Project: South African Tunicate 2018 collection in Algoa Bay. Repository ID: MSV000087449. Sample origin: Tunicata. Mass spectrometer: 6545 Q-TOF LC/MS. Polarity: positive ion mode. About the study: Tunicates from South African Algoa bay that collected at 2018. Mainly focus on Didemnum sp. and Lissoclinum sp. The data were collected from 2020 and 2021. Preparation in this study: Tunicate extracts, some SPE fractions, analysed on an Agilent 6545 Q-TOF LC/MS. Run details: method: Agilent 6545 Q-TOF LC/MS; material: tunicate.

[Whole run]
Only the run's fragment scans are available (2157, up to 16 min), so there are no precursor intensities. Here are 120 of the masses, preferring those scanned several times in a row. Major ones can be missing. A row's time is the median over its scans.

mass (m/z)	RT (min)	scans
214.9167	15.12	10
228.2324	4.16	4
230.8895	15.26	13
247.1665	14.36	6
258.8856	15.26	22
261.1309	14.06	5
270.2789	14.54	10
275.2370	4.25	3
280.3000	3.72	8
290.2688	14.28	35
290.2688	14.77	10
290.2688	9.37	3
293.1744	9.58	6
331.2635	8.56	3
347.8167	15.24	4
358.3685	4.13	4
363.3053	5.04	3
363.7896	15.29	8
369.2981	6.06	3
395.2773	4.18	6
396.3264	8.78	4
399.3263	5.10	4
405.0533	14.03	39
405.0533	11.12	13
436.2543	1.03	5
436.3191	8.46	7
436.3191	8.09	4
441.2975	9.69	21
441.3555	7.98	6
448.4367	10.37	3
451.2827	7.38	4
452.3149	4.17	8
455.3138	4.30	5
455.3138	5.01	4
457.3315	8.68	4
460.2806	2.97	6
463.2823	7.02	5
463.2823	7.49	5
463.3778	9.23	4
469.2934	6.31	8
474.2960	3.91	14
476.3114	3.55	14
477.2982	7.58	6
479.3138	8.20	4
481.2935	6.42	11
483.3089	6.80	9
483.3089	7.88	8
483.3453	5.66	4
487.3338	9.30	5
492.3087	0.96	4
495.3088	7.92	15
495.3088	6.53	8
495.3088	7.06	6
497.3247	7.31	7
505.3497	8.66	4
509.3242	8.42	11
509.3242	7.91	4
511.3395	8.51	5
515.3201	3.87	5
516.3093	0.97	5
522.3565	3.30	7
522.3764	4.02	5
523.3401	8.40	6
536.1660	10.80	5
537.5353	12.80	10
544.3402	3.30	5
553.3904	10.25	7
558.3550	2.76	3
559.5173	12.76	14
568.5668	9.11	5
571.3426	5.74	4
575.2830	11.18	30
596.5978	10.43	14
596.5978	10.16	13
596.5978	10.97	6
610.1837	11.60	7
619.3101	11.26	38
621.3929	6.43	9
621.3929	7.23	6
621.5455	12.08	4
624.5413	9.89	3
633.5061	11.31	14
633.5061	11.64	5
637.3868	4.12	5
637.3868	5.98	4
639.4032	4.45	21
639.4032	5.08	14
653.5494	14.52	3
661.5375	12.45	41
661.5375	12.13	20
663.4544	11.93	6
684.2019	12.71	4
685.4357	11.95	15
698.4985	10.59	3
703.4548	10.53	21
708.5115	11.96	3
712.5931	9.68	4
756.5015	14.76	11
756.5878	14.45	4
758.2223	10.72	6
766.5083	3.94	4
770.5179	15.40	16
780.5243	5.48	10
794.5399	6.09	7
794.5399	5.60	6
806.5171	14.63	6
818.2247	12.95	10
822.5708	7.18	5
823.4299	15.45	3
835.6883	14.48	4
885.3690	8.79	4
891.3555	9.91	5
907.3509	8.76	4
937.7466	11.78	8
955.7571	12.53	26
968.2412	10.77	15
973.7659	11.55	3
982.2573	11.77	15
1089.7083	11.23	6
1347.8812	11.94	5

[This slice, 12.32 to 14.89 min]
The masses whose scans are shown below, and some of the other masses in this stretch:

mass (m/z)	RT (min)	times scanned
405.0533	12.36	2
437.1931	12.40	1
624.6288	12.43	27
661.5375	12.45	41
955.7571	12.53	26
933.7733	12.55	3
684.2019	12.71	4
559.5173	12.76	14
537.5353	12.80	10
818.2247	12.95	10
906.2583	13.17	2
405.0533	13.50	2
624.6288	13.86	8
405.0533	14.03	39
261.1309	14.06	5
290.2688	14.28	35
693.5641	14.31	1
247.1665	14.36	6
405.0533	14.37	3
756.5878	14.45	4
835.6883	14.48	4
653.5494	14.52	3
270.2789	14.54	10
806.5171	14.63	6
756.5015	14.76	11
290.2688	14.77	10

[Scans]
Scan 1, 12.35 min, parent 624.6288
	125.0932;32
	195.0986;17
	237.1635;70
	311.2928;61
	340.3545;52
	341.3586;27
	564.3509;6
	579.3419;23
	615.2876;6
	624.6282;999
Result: Tentative composition C40H82NO3+.

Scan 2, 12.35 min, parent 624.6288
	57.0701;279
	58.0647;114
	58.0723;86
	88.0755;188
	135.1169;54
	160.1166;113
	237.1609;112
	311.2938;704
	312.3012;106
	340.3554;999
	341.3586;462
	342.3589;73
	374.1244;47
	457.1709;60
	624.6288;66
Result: [M+H]+ of C40H81NO3; a weak lead is 2-[2-hydroxyethyl(octadecyl)amino]ethyl octadecanoate, CCCCCCCCCCCCCCCCCCN(CCO)CCOC(=O)CCCCCCCCCCCCCCCCC or something close to it. Estimated probability 0.68. Class: Fatty Acyls.
Assigned peaks: 57.0701 C4H9+; 58.0647 C3H8N+; 88.0755 C4H10NO+; 135.1169 C10H15+; 311.2938 C20H39O2+; 340.3554 C22H46NO+; 624.6288 precursor

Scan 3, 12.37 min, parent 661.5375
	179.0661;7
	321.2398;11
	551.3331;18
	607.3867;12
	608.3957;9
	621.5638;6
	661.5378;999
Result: Tentative composition C39H74NaO6+. This scan alone may not settle the call.

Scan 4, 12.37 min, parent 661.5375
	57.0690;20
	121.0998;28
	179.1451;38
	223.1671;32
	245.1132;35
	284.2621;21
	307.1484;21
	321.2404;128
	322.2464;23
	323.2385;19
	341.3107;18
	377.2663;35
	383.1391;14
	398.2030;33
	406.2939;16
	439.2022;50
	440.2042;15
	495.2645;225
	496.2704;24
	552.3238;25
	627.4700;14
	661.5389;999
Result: Tentative composition C39H74NaO6+.

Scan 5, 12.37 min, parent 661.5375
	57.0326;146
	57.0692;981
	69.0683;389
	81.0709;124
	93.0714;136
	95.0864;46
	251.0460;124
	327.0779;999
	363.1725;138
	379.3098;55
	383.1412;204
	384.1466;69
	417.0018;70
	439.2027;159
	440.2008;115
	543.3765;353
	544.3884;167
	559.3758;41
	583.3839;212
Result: Tentative composition C39H74NaO6+. This scan alone may not settle the call.

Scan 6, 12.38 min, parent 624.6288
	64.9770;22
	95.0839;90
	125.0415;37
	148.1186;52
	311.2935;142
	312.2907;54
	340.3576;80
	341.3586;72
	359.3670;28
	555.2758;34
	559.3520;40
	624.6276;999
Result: Composition C40H82NO3+; not identified further.

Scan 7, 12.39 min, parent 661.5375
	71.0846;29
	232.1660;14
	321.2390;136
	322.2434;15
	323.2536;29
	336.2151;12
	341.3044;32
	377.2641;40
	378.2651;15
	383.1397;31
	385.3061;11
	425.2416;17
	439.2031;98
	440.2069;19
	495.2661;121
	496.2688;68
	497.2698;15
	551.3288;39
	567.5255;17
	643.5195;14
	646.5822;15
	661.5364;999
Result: Tentative composition C39H74NaO6+.

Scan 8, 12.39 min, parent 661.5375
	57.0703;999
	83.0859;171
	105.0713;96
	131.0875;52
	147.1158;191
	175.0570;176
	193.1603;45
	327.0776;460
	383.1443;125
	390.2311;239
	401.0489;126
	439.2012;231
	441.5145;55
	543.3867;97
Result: Tentative composition C39H74NaO6+.
Assigned peaks: 57.0703 C4H9+; 83.0859 C6H11+; 147.1158 C11H15+; 175.0570 C5H12NaO5+

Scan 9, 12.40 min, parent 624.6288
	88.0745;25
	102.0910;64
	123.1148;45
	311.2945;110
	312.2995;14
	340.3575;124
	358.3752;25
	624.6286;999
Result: [M+H]+ of C40H81NO3; a weak lead is 2-[2-hydroxyethyl(octadecyl)amino]ethyl octadecanoate, CCCCCCCCCCCCCCCCCCN(CCO)CCOC(=O)CCCCCCCCCCCCCCCCC or something close to it. Estimated probability 0.66. Class: Fatty Acyls.
Assigned peaks: 88.0745 C4H10NO+; 102.0910 C5H12NO+; 311.2945 C20H39O2+; 340.3575 C22H46NO+; 624.6286 precursor

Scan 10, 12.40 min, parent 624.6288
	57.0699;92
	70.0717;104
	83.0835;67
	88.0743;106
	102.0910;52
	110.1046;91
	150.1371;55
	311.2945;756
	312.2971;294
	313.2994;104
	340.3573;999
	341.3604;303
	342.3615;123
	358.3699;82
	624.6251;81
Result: Composition C40H82NO3+; not identified further. Estimated probability 0.97. Class: Fatty Acyls. This scan alone may not settle the call.
Chance of each structure for C40H81NO3 [M+H]+: 2-[2-hydroxyethyl(octadecyl)amino]ethyl octadecanoate, CCCCCCCCCCCCCCCCCCN(CCO)CCOC(=O)CCCCCCCCCCCCCCCCC (0.21); other (0.79)
Assigned peaks: 57.0699 C4H9+; 102.0910 C5H12NO+; 311.2945 C20H39O2+; 340.3573 C22H46NO+; 624.6251 precursor

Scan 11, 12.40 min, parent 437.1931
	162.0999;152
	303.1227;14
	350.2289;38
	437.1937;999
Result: Tentative composition C24H30NaO6+. This scan alone may not settle the call.

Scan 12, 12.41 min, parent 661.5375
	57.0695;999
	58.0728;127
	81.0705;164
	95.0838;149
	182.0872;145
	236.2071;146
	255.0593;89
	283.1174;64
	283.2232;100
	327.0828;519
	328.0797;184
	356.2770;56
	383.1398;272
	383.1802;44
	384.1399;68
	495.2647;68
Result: Tentative composition C39H74NaO6+.
Assigned peaks: 57.0695 C4H9+; 81.0705 C6H9+; 283.2232 C15H32NaO3+

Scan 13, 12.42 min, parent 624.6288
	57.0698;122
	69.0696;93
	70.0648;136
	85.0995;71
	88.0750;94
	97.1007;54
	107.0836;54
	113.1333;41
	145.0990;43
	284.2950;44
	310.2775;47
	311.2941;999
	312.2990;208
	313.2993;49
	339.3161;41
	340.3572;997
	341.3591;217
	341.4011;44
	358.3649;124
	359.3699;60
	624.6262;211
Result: [M+H]+ of C40H81NO3; a weak lead is 2-[2-hydroxyethyl(octadecyl)amino]ethyl octadecanoate, CCCCCCCCCCCCCCCCCCN(CCO)CCOC(=O)CCCCCCCCCCCCCCCCC or something close to it. Estimated probability 0.69. Class: Fatty Acyls.
Assigned peaks: 57.0698 C4H9+; 69.0696 C5H9+; 70.0648 C4H8N+; 88.0750 C4H10NO+; 97.1007 C7H13+; 284.2950 C18H38NO+; 311.2941 C20H39O2+; 340.3572 C22H46NO+; 624.6262 precursor

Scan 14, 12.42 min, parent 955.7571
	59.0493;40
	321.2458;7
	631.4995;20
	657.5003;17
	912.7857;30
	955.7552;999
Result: Tentative composition C57H104NaO9+. This scan alone may not settle the call.

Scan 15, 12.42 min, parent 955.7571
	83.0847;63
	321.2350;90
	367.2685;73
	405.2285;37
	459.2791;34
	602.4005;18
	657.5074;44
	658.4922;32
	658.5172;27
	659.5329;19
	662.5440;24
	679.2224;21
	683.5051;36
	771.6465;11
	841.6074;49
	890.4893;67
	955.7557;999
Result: Tentative composition C57H104NaO9+.

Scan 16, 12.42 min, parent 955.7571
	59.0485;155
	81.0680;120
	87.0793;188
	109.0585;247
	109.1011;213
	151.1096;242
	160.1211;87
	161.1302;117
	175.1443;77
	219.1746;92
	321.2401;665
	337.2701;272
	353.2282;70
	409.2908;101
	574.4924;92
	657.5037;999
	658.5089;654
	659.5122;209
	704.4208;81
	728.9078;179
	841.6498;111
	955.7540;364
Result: Tentative composition C57H104NaO9+.
Assigned peaks: 59.0485 C3H7O+; 87.0793 C5H11O+; 109.1011 C8H13+; 151.1096 C8H16NaO+; 219.1746 C15H23O+; 337.2701 C19H38NaO3+; 353.2282 C18H34NaO5+; 409.2908 C22H42NaO5+; 658.5089 C39H71NaO6+•; 841.6498 C50H90NaO8+ (loss of C7H14O); 955.7540 precursor

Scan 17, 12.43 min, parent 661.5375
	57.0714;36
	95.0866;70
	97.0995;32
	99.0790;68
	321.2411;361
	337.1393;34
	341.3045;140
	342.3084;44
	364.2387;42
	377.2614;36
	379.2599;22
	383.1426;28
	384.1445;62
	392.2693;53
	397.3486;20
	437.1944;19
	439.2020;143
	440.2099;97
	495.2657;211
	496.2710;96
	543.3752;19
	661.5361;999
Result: Tentative composition C39H74NaO6+. This scan alone may not settle the call.

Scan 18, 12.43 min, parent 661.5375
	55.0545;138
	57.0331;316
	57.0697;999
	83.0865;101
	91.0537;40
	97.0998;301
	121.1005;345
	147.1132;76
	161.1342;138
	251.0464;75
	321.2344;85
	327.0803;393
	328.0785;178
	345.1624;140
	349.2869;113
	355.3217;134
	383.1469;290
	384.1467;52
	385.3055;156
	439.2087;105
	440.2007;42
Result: Tentative composition C39H74NaO6+. This scan alone may not settle the call. Estimated probability 0.74.
Assigned peaks: 55.0545 C4H7+; 57.0331 C3H5O+; 57.0697 C4H9+; 91.0537 C7H7+; 121.1005 C9H13+; 355.3217 C22H43O3+; 385.3055 C24H42NaO2+

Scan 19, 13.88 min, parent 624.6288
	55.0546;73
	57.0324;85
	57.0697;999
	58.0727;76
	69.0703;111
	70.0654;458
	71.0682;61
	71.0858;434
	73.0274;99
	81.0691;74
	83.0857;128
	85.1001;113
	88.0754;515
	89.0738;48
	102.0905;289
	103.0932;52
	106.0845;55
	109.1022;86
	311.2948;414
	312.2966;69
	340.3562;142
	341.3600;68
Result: Composition C40H82NO3+; not identified further. Estimated probability 0.99. Class: Fatty Acyls.
Chance of each structure for C40H81NO3 [M+H]+: 2-[2-hydroxyethyl(octadecyl)amino]ethyl octadecanoate, CCCCCCCCCCCCCCCCCCN(CCO)CCOC(=O)CCCCCCCCCCCCCCCCC (0.48); other (0.52)
Assigned peaks: 55.0546 C4H7+; 57.0324 C3H5O+; 57.0697 C4H9+; 69.0703 C5H9+; 70.0654 C4H8N+; 71.0858 C5H11+; 73.0274 C3H5O2+; 81.0691 C6H9+; 83.0857 C6H11+; 85.1001 C6H13+; 88.0754 C4H10NO+; 102.0905 C5H12NO+; 311.2948 C20H39O2+; 340.3562 C22H46NO+

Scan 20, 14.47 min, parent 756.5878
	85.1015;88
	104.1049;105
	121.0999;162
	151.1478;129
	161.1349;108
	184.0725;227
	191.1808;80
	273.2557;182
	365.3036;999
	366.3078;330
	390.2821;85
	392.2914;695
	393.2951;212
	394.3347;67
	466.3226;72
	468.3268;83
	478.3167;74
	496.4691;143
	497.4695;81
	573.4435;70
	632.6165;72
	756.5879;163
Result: Composition C43H83NO7P+; not identified further. Estimated probability 0.98. Class: Glycerophospholipids.
Assigned peaks: 85.1015 C6H13+; 121.0999 C9H13+; 151.1478 C11H19+; 184.0725 C5H15NO4P+; 273.2557 C20H33+; 365.3036 C23H41O3+; 392.2914 C20H43NO4P+; 496.4691 C31H62NO3+; 497.4695 C35H61O+; 756.5879 precursor

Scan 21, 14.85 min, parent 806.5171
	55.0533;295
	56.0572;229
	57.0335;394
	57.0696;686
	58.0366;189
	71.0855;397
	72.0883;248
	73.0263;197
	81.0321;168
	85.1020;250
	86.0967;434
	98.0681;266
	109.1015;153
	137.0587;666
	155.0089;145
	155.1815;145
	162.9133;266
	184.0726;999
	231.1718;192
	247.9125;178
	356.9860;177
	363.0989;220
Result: By mass alone: 109.1015 C8H13+, 86.0967 C5H12N+, 71.0855 C5H11+, 57.0696 C4H9+, 57.0335 C3H5O+, 55.0533 C4H7+.

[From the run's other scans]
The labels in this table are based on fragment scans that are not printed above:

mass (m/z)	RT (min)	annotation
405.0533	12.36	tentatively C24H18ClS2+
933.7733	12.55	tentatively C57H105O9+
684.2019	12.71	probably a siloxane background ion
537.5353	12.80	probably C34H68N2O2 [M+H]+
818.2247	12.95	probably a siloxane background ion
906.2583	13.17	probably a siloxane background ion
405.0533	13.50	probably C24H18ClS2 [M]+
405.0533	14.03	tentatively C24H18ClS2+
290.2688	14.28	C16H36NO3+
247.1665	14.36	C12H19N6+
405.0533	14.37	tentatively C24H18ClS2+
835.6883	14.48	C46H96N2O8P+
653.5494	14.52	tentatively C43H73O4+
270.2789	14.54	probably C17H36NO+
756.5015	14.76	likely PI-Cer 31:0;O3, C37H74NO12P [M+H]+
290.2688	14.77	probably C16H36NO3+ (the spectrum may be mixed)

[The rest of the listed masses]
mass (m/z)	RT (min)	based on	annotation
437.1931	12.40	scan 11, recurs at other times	tentatively C24H30NaO6+ (perhaps background, or a peak's tail)
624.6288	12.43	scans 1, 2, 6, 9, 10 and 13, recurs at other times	tentatively 2-[2-hydroxyethyl(octadecyl)amino]ethyl octadecanoate or an isomer, C40H81NO3 [M+H]+, usually a lab contaminant (perhaps background, or a peak's tail)
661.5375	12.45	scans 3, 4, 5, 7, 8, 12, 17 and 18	tentatively C39H74NaO6+
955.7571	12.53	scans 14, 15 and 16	tentatively C57H104NaO9+
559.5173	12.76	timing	probably [M+Na]+ of the molecule that gives 537.5353 (C34H68N2O2)
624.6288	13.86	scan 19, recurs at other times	C40H82NO3+ (perhaps background, or a peak's tail)
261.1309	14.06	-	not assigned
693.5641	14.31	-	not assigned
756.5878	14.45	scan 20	C43H83NO7P+
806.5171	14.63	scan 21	not assigned

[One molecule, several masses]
- At 12.80 min, 2 masses probably come from one molecule, C34H68N2O2: 537.5353 [M+H]+ and 559.5173 [M+Na]+.